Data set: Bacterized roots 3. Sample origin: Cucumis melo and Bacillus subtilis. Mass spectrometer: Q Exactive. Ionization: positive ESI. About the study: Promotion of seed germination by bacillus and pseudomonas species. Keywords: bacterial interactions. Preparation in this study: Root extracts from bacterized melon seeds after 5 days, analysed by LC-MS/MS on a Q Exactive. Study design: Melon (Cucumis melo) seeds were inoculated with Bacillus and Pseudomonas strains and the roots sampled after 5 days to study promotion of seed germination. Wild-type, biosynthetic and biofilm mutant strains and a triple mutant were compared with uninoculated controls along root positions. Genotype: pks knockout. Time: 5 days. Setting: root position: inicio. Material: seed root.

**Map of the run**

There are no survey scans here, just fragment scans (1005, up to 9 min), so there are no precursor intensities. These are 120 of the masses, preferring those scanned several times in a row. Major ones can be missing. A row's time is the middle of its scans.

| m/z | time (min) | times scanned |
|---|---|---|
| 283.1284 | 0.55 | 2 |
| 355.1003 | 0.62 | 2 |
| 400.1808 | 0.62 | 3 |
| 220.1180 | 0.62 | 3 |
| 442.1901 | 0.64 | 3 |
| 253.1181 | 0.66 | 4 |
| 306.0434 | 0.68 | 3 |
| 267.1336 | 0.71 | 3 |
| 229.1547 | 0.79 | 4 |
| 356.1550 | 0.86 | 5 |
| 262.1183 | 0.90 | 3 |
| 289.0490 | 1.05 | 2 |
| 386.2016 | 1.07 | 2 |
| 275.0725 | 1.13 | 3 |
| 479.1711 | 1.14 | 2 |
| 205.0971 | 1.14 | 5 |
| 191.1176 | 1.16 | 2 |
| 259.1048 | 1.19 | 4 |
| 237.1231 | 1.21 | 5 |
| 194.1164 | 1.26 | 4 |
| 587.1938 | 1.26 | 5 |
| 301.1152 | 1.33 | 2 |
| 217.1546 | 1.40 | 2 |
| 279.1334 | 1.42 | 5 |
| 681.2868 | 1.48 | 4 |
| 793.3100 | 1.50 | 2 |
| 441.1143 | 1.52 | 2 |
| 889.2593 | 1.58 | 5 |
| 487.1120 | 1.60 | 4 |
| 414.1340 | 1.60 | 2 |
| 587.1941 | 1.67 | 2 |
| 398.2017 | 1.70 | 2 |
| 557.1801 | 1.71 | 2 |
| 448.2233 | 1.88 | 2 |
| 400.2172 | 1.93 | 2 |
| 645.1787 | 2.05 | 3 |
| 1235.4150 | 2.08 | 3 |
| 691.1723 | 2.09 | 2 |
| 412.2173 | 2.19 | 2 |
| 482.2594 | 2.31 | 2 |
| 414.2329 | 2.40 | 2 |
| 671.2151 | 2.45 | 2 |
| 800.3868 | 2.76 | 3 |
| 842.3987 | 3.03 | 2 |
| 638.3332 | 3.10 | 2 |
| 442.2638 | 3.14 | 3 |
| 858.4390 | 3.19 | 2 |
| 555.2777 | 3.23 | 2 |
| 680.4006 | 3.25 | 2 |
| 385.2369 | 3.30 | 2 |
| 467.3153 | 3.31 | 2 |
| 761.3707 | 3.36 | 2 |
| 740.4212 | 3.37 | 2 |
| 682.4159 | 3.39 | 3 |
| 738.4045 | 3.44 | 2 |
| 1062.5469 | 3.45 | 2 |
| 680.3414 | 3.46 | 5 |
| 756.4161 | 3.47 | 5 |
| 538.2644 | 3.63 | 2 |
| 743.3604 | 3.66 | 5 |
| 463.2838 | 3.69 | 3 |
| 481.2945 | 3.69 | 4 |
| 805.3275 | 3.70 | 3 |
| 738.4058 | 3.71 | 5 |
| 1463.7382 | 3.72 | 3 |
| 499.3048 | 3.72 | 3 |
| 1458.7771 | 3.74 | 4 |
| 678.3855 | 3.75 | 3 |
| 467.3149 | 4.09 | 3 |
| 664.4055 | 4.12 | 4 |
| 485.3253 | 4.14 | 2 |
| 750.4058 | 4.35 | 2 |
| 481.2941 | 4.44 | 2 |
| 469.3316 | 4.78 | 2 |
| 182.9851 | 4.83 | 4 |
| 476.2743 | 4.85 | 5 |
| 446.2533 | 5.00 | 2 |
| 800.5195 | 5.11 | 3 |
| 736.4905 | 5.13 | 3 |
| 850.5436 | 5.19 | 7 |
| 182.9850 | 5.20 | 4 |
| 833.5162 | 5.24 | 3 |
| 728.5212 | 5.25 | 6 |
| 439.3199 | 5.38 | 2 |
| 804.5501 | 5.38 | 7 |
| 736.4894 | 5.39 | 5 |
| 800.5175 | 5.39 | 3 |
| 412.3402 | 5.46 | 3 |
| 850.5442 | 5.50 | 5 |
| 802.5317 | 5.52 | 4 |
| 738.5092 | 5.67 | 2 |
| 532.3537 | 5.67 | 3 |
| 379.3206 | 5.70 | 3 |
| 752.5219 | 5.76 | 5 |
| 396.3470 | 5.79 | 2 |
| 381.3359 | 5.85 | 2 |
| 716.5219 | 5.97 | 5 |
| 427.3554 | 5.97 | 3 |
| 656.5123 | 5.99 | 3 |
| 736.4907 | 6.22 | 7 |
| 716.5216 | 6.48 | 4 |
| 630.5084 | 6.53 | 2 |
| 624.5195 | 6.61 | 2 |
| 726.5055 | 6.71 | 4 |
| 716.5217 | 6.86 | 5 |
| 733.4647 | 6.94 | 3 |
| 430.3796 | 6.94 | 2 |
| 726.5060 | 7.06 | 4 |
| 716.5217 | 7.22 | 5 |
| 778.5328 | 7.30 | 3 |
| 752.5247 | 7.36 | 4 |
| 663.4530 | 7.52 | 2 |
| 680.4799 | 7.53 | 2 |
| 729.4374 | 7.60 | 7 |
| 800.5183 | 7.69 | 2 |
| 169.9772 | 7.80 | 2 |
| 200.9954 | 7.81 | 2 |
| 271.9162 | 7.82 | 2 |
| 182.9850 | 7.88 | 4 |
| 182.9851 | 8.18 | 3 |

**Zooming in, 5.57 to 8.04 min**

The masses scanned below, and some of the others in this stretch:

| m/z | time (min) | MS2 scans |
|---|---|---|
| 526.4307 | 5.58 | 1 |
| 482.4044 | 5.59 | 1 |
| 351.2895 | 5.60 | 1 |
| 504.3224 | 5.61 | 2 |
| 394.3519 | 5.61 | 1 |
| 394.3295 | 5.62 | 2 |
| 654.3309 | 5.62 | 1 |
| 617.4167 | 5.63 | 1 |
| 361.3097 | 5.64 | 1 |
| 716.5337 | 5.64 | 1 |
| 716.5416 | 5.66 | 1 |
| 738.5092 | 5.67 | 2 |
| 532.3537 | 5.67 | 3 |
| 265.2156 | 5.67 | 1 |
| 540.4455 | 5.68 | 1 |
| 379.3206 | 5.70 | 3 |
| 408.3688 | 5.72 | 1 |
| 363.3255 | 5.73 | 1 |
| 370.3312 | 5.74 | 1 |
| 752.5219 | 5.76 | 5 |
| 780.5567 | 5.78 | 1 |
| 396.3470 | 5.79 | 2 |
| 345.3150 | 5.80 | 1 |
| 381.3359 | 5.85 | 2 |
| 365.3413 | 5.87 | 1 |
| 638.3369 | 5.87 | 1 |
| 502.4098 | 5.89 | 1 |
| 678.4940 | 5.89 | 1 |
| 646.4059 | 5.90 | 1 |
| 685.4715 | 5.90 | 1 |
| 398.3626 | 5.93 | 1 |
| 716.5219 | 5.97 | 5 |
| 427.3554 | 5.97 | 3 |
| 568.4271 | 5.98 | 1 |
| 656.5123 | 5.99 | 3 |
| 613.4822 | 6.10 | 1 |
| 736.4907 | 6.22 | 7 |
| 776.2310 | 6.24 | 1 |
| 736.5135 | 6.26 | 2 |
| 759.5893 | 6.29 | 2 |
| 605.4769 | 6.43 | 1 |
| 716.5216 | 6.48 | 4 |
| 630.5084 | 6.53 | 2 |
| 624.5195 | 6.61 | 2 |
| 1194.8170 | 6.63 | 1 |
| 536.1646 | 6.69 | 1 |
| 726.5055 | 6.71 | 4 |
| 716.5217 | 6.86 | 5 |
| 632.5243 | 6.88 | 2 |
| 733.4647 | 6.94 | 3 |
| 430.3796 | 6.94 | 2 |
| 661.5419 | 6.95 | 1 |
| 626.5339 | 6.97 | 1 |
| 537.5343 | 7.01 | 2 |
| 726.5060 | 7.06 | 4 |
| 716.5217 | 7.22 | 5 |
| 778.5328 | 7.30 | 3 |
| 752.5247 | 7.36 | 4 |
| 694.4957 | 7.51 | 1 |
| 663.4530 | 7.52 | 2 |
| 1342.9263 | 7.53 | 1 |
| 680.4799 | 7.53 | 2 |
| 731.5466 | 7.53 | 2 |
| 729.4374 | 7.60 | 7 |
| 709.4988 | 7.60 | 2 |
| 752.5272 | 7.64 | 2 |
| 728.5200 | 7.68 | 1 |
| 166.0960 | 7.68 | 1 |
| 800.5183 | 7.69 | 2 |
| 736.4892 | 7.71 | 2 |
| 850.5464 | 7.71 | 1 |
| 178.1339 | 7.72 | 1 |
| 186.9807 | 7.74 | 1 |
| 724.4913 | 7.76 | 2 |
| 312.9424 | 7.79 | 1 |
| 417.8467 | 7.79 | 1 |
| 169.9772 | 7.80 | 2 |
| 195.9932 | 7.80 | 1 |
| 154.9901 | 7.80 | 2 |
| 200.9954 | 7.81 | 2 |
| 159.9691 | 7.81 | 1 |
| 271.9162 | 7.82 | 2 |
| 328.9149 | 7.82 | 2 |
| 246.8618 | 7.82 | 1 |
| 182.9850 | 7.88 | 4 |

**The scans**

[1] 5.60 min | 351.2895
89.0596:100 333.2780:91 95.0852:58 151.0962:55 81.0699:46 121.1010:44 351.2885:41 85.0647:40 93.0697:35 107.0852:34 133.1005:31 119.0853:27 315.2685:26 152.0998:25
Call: Ion formula C22H39O3+; adduct and structure open.
Peak assignments: m/z 81.0699 C6H9+; m/z 85.0647 C5H9O+; m/z 93.0697 C7H9+; m/z 95.0852 C7H11+; m/z 107.0852 C8H11+; m/z 119.0853 C9H11+; m/z 121.1010 C9H13+; m/z 133.1005 C10H13+; m/z 315.2685 C22H35O+; m/z 333.2780 C22H37O2+; m/z 351.2885 C22H39O3+ (precursor)

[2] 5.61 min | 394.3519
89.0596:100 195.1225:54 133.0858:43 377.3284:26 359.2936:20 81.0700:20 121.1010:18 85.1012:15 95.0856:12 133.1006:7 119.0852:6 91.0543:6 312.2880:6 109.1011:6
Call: [M+NH4]+ of C21H44O5; a weak lead is 2-[2-[2-(2-tridecoxyethoxy)ethoxy]ethoxy]ethanol, CCCCCCCCCCCCCOCCOCCOCCOCCO or something close to it. Class: Organooxygen compounds. This scan alone may not settle the call.
Peak assignments: m/z 81.0700 C6H9+; m/z 85.1012 C6H13+; m/z 91.0543 C7H7+; m/z 95.0856 C7H11+; m/z 109.1011 C8H13+; m/z 119.0852 C9H11+; m/z 121.1010 C9H13+; m/z 133.1006 C10H13+; m/z 195.1225 C8H19O5+; m/z 312.2880 C19H38NO2+

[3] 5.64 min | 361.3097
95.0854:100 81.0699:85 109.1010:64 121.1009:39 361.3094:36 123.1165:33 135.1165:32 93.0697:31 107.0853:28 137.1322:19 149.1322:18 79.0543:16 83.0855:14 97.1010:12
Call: Ion formula C24H41O2+; adduct and structure open.
Peak assignments: m/z 79.0543 C6H7+; m/z 81.0699 C6H9+; m/z 83.0855 C6H11+; m/z 93.0697 C7H9+; m/z 95.0854 C7H11+; m/z 97.1010 C7H13+; m/z 107.0853 C8H11+; m/z 109.1010 C8H13+; m/z 121.1009 C9H13+; m/z 123.1165 C9H15+; m/z 135.1165 C10H15+; m/z 137.1322 C10H17+; m/z 149.1322 C11H17+; m/z 361.3094 C24H41O2+ (precursor)

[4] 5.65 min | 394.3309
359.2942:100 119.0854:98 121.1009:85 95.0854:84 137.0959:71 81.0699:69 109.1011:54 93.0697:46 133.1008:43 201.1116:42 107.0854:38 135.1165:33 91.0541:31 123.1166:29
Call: C24H44NO3+; most likely C24H40O3 as [M+NH4]+. No structure assigned.
Peak assignments: m/z 81.0699 C6H9+; m/z 91.0541 C7H7+; m/z 93.0697 C7H9+; m/z 95.0854 C7H11+; m/z 107.0854 C8H11+; m/z 109.1011 C8H13+; m/z 119.0854 C9H11+; m/z 121.1009 C9H13+; m/z 123.1166 C9H15+; m/z 133.1008 C10H13+; m/z 135.1165 C10H15+; m/z 137.0959 C9H13O+; m/z 359.2942 C24H39O2+

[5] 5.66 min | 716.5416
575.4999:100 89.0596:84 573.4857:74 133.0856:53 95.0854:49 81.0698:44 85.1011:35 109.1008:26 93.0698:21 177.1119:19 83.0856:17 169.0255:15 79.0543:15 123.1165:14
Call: Low-mass fragments fit 123.1165 C9H15+, 109.1008 C8H13+, 95.0854 C7H11+, 93.0698 C7H9+, 89.0596 C4H9O2+, 85.1011 C6H13+, 83.0856 C6H11+, 81.0698 C6H9+, 79.0543 C6H7+.

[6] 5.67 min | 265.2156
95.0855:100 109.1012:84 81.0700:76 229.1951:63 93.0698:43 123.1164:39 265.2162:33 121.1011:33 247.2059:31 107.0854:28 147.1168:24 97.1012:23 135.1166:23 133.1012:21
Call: Ion formula C17H29O2+; adduct and structure open.
Peak assignments: m/z 81.0700 C6H9+; m/z 93.0698 C7H9+; m/z 95.0855 C7H11+; m/z 97.1012 C7H13+; m/z 107.0854 C8H11+; m/z 109.1012 C8H13+; m/z 121.1011 C9H13+; m/z 123.1164 C9H15+; m/z 133.1012 C10H13+; m/z 135.1166 C10H15+; m/z 147.1168 C11H15+; m/z 229.1951 C17H25+; m/z 247.2059 C17H27O+; m/z 265.2162 C17H29O2+ (precursor)

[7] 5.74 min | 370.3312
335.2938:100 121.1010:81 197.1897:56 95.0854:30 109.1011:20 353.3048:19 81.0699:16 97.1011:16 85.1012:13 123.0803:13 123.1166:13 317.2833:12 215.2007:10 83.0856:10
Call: C22H44NO3+; most likely C22H40O3 as [M+NH4]+. No structure assigned.
Peak assignments: m/z 81.0699 C6H9+; m/z 83.0856 C6H11+; m/z 85.1012 C6H13+; m/z 95.0854 C7H11+; m/z 97.1011 C7H13+; m/z 109.1011 C8H13+; m/z 121.1010 C9H13+; m/z 123.0803 C8H11O+; m/z 123.1166 C9H15+; m/z 197.1897 C13H25O+; m/z 215.2007 C13H27O2+; m/z 317.2833 C22H37O+; m/z 335.2938 C22H39O2+; m/z 353.3048 C22H41O3+

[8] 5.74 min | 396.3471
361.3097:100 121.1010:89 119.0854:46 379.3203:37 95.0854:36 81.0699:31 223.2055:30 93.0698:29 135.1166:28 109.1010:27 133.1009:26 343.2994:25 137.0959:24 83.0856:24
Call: C24H46NO3+; most likely C24H42O3 as [M+NH4]+. No structure assigned.
Peak assignments: m/z 81.0699 C6H9+; m/z 83.0856 C6H11+; m/z 93.0698 C7H9+; m/z 95.0854 C7H11+; m/z 109.1010 C8H13+; m/z 119.0854 C9H11+; m/z 121.1010 C9H13+; m/z 133.1009 C10H13+; m/z 135.1166 C10H15+; m/z 137.0959 C9H13O+; m/z 223.2055 C15H27O+; m/z 343.2994 C24H39O+; m/z 361.3097 C24H41O2+; m/z 379.3203 C24H43O3+

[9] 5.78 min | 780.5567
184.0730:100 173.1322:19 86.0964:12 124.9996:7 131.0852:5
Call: [M+H]+ of PC 36:5, C44H78NO8P (rule-based lipid annotation). Sum composition; the individual chains are not resolved.
Peak assignments: m/z 86.0964 C5H12N+; m/z 124.9996 C2H6O4P+; m/z 131.0852 C10H11+; m/z 173.1322 C13H17+; m/z 184.0730 C5H15NO4P+

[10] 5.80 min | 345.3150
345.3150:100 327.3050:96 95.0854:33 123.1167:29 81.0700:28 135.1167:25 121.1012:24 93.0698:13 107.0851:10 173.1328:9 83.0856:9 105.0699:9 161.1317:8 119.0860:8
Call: Ion formula C24H41O+; adduct and structure open.
Peak assignments: m/z 81.0700 C6H9+; m/z 83.0856 C6H11+; m/z 93.0698 C7H9+; m/z 95.0854 C7H11+; m/z 105.0699 C8H9+; m/z 107.0851 C8H11+; m/z 119.0860 C9H11+; m/z 121.1012 C9H13+; m/z 123.1167 C9H15+; m/z 135.1167 C10H15+; m/z 161.1317 C12H17+; m/z 173.1328 C13H17+; m/z 327.3050 C24H39+; m/z 345.3150 C24H41O+ (precursor)

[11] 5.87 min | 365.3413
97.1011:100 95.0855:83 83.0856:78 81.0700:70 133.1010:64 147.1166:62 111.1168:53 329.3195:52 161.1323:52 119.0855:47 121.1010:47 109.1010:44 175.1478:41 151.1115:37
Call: C24H45O2+; most likely C24H44O2 as [M+H]+. No structure assigned. Class: Fatty Acyls. This scan alone may not settle the call.
Peak assignments: m/z 81.0700 C6H9+; m/z 83.0856 C6H11+; m/z 95.0855 C7H11+; m/z 97.1011 C7H13+; m/z 109.1010 C8H13+; m/z 111.1168 C8H15+; m/z 119.0855 C9H11+; m/z 121.1010 C9H13+; m/z 133.1010 C10H13+; m/z 147.1166 C11H15+; m/z 151.1115 C10H15O+; m/z 161.1323 C12H17+; m/z 175.1478 C13H19+; m/z 329.3195 C24H41+

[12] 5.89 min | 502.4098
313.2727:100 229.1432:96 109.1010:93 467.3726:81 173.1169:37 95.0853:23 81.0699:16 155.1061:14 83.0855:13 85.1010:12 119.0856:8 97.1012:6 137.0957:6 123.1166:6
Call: Tentative composition C28H56NO6+.
Peak assignments: m/z 81.0699 C6H9+; m/z 83.0855 C6H11+; m/z 85.1010 C6H13+; m/z 95.0853 C7H11+; m/z 97.1012 C7H13+; m/z 109.1010 C8H13+; m/z 119.0856 C9H11+; m/z 123.1166 C9H15+; m/z 137.0957 C9H13O+; m/z 155.1061 C9H15O2+; m/z 173.1169 C9H17O3+; m/z 229.1432 C12H21O4+; m/z 313.2727 C19H37O3+; m/z 467.3726 C28H51O5+

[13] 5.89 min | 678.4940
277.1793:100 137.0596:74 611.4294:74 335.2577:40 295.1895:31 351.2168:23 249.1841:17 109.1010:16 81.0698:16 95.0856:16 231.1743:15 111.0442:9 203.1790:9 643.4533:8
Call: Ion formula C37H69NNaO8+; adduct and structure open. Another ion of the same compound would help confirm this.
Peak assignments: m/z 81.0698 C6H9+; m/z 95.0856 C7H11+; m/z 109.1010 C8H13+; m/z 111.0442 C6H7O2+; m/z 137.0596 C8H9O2+; m/z 203.1790 C15H23+; m/z 231.1743 C16H23O+; m/z 249.1841 C16H25O2+; m/z 277.1793 C17H25O3+; m/z 295.1895 C17H27O4+; m/z 335.2577 C21H35O3+; m/z 351.2168 C20H31O5+

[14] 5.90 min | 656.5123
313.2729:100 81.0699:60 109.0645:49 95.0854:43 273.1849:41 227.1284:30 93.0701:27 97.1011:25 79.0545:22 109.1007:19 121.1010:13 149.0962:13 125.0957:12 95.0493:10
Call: C37H70NO8+; most likely C37H66O8 as [M+NH4]+. No structure assigned. Class: Fatty Acyls.
Structure candidates for C37H66O8 [M+NH4]+, most likely first: CCCCCCCCCCCCCCCC(=O)OCC(O)COC(=O)CC=CCC1C(O)CC(O)C1C=CC(O)CCCCC: 0.10; CCCCCC(O)C=CC1C(O)CC(O)C1CC=CCC(=O)OCC(O)COC(=O)CCCCCCCCCCCCC(C)C: 0.07; Bullatalicin, CCCCCCCCCCC(O)C1CCC(C(O)CCC(O)C2CCC(CCCCCCCC(O)CC3=CC(C)OC3=O)O2)O1: 0.05; something else: 0.78
Peak assignments: m/z 79.0545 C6H7+; m/z 81.0699 C6H9+; m/z 93.0701 C7H9+; m/z 95.0493 C6H7O+; m/z 95.0854 C7H11+; m/z 97.1011 C7H13+; m/z 109.0645 C7H9O+; m/z 109.1007 C8H13+; m/z 121.1010 C9H13+; m/z 125.0957 C8H13O+; m/z 149.0962 C10H13O+; m/z 227.1284 C12H19O4+; m/z 273.1849 C18H25O2+; m/z 313.2729 C19H37O3+

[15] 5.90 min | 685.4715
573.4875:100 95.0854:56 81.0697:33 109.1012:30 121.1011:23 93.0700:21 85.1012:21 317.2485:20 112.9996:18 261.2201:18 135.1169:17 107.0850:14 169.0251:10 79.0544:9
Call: Ranked ion formulas (unconfirmed): C38H71O6P2+ 0.38. Low-mass fragments fit 135.1169 C10H15+, 121.1011 C9H13+, 109.1012 C8H13+, 107.0850 C8H11+, 95.0854 C7H11+, 93.0700 C7H9+, 85.1012 C6H13+, 81.0697 C6H9+, 79.0544 C6H7+.

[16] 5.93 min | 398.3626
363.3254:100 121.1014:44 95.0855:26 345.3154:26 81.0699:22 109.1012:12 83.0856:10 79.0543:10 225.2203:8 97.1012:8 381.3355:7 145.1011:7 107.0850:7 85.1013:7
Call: C24H48NO3+; most likely C24H44O3 as [M+NH4]+. No structure assigned.
Peak assignments: m/z 79.0543 C6H7+; m/z 81.0699 C6H9+; m/z 83.0856 C6H11+; m/z 85.1013 C6H13+; m/z 95.0855 C7H11+; m/z 97.1012 C7H13+; m/z 107.0850 C8H11+; m/z 109.1012 C8H13+; m/z 121.1014 C9H13+; m/z 145.1011 C11H13+; m/z 225.2203 C15H29O+; m/z 345.3154 C24H41O+; m/z 363.3254 C24H43O2+; m/z 381.3355 C24H45O3+

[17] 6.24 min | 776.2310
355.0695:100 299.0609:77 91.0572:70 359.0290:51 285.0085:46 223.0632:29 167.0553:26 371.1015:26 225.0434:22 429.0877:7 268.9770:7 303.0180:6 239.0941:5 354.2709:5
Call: Reads as siloxane background ion.

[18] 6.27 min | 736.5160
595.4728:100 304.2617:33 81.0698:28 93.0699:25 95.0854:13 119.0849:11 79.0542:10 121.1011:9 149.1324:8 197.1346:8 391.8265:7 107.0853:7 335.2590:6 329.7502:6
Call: Ranked ion formulas (unconfirmed): C45H70NO7+ 0.15. Low-mass fragments fit 149.1324 C11H17+, 121.1011 C9H13+, 119.0849 C9H11+, 107.0853 C8H11+, 95.0854 C7H11+, 93.0699 C7H9+, 81.0698 C6H9+, 79.0542 C6H7+.

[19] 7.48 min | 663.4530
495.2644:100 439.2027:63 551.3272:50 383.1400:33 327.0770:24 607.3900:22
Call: [M+H]+ of C42H63O4P, probably Tris(2,4-di-tert-butylphenyl)phosphate, CC(C)(C)c1ccc(OP(=O)(Oc2ccc(C(C)(C)C)cc2C(C)(C)C)Oc2ccc(C(C)(C)C)cc2C(C)(C)C)c(C(C)(C)C)c1. Class: Organic phosphoric acids and derivatives.
Structure candidates for C42H63O4P [M+H]+, most likely first: Tris(2,4-di-tert-butylphenyl)phosphate, CC(C)(C)c1ccc(OP(=O)(Oc2ccc(C(C)(C)C)cc2C(C)(C)C)Oc2ccc(C(C)(C)C)cc2C(C)(C)C)c(C(C)(C)C)c1: 0.77; tris(3,5-ditert-butylphenyl) phosphate, CC(C)(C)c1cc(OP(=O)(Oc2cc(C(C)(C)C)cc(C(C)(C)C)c2)Oc2cc(C(C)(C)C)cc(C(C)(C)C)c2)cc(C(C)(C)C)c1: 0.04; something else: 0.19
Peak assignments: m/z 327.0770 C18H16O4P+; m/z 383.1400 C22H24O4P+; m/z 439.2027 C26H32O4P+; m/z 495.2644 C30H40O4P+; m/z 551.3272 C34H48O4P+; m/z 607.3900 C38H56O4P+

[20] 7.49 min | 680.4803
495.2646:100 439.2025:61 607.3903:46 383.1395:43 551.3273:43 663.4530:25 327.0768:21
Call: Comes out with scan 19, and together they fit one molecule, C42H63O4P, as [M+H]+ there and [M+NH4]+ here. [M+NH4]+ of C42H63O4P, probably Tris(2,4-di-tert-butylphenyl)phosphate, CC(C)(C)c1ccc(OP(=O)(Oc2ccc(C(C)(C)C)cc2C(C)(C)C)Oc2ccc(C(C)(C)C)cc2C(C)(C)C)c(C(C)(C)C)c1. Class: Organic phosphoric acids and derivatives.
Structure candidates for C42H63O4P [M+NH4]+, most likely first: Tris(2,4-di-tert-butylphenyl)phosphate, CC(C)(C)c1ccc(OP(=O)(Oc2ccc(C(C)(C)C)cc2C(C)(C)C)Oc2ccc(C(C)(C)C)cc2C(C)(C)C)c(C(C)(C)C)c1: 0.84; something else: 0.16
Peak assignments: m/z 327.0768 C18H16O4P+; m/z 383.1395 C22H24O4P+; m/z 439.2025 C26H32O4P+; m/z 495.2646 C30H40O4P+; m/z 551.3273 C34H48O4P+; m/z 607.3903 C38H56O4P+; m/z 663.4530 C42H64O4P+

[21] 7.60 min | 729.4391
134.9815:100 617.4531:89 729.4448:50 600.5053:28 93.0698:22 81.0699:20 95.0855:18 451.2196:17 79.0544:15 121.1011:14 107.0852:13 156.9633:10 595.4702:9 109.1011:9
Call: Low-mass fragments fit 121.1011 C9H13+, 109.1011 C8H13+, 107.0852 C8H11+, 95.0855 C7H11+, 93.0698 C7H9+, 81.0699 C6H9+, 79.0544 C6H7+.

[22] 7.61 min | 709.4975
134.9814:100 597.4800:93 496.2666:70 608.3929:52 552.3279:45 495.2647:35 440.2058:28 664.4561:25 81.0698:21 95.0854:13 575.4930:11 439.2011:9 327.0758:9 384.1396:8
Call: Low-mass fragments fit 95.0854 C7H11+, 81.0698 C6H9+.

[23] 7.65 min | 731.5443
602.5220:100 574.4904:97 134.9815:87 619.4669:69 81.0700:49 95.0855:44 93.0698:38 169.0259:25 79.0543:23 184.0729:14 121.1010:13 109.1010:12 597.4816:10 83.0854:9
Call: Tentative composition C40H77NO8P+. The selected precursor is its M+1 isotope peak.

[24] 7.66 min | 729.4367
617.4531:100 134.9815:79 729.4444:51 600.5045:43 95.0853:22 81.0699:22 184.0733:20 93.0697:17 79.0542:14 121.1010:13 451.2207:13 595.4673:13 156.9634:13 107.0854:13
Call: Low-mass fragments fit 121.1010 C9H13+, 107.0854 C8H11+, 95.0853 C7H11+, 93.0697 C7H9+, 81.0699 C6H9+, 79.0542 C6H7+.

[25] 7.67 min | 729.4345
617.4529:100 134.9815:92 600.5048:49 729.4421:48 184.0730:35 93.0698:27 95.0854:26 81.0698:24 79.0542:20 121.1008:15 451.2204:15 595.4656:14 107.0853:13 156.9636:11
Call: Low-mass fragments fit 121.1008 C9H13+, 107.0853 C8H11+, 95.0854 C7H11+, 93.0698 C7H9+, 81.0698 C6H9+, 79.0542 C6H7+.

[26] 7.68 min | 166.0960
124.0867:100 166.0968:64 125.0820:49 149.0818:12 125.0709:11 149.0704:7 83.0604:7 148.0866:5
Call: Low-mass fragments fit 148.0866 C8H10N3+, 125.0820 C5H9N4+, 125.0709 C6H9N2O+, 124.0867 C6H10N3+, 83.0604 C4H7N2+.

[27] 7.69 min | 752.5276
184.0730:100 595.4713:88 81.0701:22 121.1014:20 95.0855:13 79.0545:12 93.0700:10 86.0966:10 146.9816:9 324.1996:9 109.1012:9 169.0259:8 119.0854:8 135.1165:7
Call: Ranked ion formulas (unconfirmed): C40H75NNaO10+ 0.26. Low-mass fragments fit 135.1165 C10H15+, 121.1014 C9H13+, 119.0854 C9H11+, 109.1012 C8H13+, 95.0855 C7H11+, 93.0700 C7H9+, 86.0966 C5H12N+, 81.0701 C6H9+, 79.0545 C6H7+.

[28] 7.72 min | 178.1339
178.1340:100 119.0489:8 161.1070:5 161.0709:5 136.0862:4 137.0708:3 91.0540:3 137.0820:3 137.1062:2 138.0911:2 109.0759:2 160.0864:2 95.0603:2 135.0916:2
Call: Tentative composition C10H16N3+. The call may need more than this one scan.

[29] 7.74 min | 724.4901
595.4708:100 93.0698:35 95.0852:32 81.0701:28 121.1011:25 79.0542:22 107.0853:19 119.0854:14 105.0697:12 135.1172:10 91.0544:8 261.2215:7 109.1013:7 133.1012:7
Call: Tentative composition C38H72NNaO8P+. Another ion of the same compound would help confirm this.
Peak assignments: m/z 79.0542 C6H7+; m/z 81.0701 C6H9+; m/z 91.0544 C7H7+; m/z 93.0698 C7H9+; m/z 95.0852 C7H11+; m/z 105.0697 C8H9+; m/z 107.0853 C8H11+; m/z 109.1013 C8H13+; m/z 119.0854 C9H11+; m/z 121.1011 C9H13+; m/z 133.1012 C10H13+; m/z 135.1172 C10H15+; m/z 261.2215 C18H29O+

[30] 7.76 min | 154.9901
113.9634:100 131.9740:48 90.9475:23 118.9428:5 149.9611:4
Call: Reads as inorganic or metal-containing ion.

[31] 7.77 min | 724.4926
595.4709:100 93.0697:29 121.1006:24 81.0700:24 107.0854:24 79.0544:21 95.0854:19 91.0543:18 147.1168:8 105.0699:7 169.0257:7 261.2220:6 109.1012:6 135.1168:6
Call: Tentative composition C40H71NO8P+.
Peak assignments: m/z 79.0544 C6H7+; m/z 81.0700 C6H9+; m/z 91.0543 C7H7+; m/z 93.0697 C7H9+; m/z 95.0854 C7H11+; m/z 105.0699 C8H9+; m/z 107.0854 C8H11+; m/z 109.1012 C8H13+; m/z 121.1006 C9H13+; m/z 135.1168 C10H15+; m/z 147.1168 C11H15+; m/z 169.0257 C4H10O5P+; m/z 261.2220 C18H29O+

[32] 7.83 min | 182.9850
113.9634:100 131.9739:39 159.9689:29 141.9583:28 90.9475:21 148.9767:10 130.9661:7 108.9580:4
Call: Reads as inorganic or metal-containing ion.

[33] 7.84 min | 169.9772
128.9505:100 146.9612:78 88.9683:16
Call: Reads as inorganic or metal-containing ion.

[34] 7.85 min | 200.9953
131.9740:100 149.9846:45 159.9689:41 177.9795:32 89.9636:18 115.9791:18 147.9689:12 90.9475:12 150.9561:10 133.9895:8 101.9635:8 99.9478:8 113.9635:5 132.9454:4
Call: Reads as inorganic or metal-containing ion.

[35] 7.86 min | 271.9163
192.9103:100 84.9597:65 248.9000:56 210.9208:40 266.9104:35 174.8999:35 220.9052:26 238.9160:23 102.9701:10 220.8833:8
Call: Reads as inorganic or metal-containing ion.

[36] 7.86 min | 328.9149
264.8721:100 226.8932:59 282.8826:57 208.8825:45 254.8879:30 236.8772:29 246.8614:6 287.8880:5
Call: Reads as inorganic or metal-containing ion.

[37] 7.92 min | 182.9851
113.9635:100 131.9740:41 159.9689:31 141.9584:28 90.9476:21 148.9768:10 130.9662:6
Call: Reads as inorganic or metal-containing ion.

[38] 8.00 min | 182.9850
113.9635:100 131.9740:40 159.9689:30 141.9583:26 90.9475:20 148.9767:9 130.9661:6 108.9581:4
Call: Reads as inorganic or metal-containing ion.

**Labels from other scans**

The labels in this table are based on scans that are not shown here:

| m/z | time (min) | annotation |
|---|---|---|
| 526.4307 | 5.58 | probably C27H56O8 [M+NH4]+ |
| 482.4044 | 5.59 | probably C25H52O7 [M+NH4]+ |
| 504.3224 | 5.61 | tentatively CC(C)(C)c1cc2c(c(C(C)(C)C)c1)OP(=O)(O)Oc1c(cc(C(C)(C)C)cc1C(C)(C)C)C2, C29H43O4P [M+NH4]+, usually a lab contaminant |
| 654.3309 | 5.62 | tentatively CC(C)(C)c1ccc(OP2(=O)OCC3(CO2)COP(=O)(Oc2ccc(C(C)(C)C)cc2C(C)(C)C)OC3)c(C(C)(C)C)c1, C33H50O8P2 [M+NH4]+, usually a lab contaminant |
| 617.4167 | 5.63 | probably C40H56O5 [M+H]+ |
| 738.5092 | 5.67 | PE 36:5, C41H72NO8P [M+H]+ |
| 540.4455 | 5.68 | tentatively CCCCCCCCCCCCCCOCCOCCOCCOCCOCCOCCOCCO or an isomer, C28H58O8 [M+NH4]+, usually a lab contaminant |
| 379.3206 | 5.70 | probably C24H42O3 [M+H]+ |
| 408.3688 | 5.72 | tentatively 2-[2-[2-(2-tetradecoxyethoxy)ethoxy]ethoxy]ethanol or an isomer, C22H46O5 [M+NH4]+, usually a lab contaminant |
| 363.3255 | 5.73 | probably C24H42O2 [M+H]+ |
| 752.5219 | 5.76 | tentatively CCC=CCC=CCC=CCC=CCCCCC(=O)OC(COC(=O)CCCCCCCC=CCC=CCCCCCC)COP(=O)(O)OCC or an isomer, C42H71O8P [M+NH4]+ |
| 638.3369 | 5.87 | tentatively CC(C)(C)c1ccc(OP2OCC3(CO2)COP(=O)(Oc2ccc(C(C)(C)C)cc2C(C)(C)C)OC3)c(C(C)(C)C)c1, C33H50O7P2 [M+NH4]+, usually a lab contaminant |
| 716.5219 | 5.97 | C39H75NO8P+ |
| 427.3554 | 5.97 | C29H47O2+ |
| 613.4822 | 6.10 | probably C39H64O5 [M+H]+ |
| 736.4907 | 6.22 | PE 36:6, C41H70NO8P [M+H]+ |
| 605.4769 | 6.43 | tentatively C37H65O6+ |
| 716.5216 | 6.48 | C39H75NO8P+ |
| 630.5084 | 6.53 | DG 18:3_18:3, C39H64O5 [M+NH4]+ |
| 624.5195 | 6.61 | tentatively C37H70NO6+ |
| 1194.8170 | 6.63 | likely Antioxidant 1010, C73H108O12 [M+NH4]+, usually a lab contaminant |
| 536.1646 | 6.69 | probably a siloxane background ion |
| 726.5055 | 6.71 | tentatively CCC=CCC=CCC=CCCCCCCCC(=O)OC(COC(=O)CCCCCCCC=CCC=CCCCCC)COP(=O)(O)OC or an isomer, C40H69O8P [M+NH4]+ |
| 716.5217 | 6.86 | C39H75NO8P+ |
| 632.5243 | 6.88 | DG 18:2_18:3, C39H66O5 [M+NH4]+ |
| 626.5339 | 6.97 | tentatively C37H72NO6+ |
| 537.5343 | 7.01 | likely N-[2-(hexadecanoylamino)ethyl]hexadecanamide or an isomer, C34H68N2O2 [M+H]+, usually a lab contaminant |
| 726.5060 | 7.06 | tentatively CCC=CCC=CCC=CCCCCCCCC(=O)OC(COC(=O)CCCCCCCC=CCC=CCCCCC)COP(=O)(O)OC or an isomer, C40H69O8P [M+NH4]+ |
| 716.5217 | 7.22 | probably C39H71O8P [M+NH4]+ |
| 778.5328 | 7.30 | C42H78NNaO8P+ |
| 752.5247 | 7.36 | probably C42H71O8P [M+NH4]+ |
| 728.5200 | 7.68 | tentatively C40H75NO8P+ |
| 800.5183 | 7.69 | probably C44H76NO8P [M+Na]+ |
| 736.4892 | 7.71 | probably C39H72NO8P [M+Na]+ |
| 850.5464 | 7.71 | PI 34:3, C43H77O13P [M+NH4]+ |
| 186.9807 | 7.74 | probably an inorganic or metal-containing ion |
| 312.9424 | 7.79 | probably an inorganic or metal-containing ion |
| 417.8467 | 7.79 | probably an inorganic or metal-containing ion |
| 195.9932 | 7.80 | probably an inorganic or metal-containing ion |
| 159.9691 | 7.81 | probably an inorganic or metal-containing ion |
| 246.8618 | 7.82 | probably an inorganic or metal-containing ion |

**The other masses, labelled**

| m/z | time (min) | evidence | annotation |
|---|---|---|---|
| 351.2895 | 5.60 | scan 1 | C22H39O3+ |
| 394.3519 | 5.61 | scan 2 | tentatively 2-[2-[2-(2-tridecoxyethoxy)ethoxy]ethoxy]ethanol or an isomer, C21H44O5 [M+NH4]+, usually a lab contaminant |
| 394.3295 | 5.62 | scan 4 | probably C24H40O3 [M+NH4]+ |
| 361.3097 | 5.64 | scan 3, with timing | probably [M+H-H2O]+ of the molecule that gives 379.3206 (C24H42O3) |
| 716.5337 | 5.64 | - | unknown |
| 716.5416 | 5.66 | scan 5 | unknown |
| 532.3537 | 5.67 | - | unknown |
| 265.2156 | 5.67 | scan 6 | C17H29O2+ |
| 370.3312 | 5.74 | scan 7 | probably C22H40O3 [M+NH4]+ |
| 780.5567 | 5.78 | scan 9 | PC 36:5, C44H78NO8P [M+H]+ |
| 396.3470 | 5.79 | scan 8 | probably C24H42O3 [M+NH4]+ |
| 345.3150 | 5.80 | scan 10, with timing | probably [M+H-H2O]+ of the molecule that gives 363.3255 (C24H42O2) |
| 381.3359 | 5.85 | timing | probably [M+H]+ of the molecule that gives 398.3626 (C24H44O3) |
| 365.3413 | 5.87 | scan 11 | probably C24H44O2 [M+H]+ |
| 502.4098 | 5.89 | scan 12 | tentatively C28H56NO6+ |
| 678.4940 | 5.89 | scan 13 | probably C37H69NNaO8+ |
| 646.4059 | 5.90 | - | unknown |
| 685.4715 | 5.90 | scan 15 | unknown |
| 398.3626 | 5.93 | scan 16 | probably C24H44O3 [M+NH4]+ |
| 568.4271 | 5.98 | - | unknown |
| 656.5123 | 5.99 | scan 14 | probably C37H66O8 [M+NH4]+ |
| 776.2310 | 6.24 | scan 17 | probably a siloxane background ion |
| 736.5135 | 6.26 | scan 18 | unknown |
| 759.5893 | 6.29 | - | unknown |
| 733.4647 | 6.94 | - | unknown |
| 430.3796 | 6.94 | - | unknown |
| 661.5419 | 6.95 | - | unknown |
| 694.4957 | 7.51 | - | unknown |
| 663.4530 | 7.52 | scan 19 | likely Tris(2,4-di-tert-butylphenyl)phosphate, C42H63O4P [M+H]+, usually a lab contaminant |
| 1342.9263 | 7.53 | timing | probably [2M+NH4]+ of the molecule that gives 663.4530 (likely Tris(2,4-di-tert-butylphenyl)phosphate), usually a lab contaminant |
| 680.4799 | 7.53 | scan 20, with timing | probably [M+NH4]+ of the molecule that gives 663.4530 (likely Tris(2,4-di-tert-butylphenyl)phosphate), usually a lab contaminant |
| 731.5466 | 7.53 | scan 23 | perhaps an isotope peak of C40H77NO8P+ |
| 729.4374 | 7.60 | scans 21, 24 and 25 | unknown |
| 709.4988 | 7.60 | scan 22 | unknown |
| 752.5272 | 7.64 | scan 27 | unknown |
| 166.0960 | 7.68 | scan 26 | unknown |
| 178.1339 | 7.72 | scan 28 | tentatively C10H16N3+ |
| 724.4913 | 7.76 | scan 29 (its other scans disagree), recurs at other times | tentatively C38H72NNaO8P+ (perhaps background, or a peak's tail) |
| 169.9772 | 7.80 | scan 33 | probably an inorganic or metal-containing ion |
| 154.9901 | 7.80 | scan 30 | probably an inorganic or metal-containing ion |
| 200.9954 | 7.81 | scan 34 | probably an inorganic or metal-containing ion |
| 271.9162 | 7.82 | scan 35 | probably an inorganic or metal-containing ion |
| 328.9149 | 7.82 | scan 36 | probably an inorganic or metal-containing ion |
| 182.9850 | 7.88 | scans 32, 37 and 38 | probably an inorganic or metal-containing ion |

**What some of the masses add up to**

- At 5.70 min, 2 masses probably come from one molecule, C24H42O3: 379.3206 [M+H]+ and 361.3097 [M+H-H2O]+.
- At 5.73 min, 2 masses probably come from one molecule, C24H42O2: 363.3255 [M+H]+ and 345.3150 [M+H-H2O]+.
- At 5.93 min, 2 masses probably come from one molecule, C24H44O3: 398.3626 [M+NH4]+ and 381.3359 [M+H]+.
- At 7.52 min, 3 masses probably come from one molecule, likely Tris(2,4-di-tert-butylphenyl)phosphate (C42H63O4P), usually a lab contaminant: 663.4530 [M+H]+, 680.4799 [M+NH4]+ and 1342.9263 [2M+NH4]+.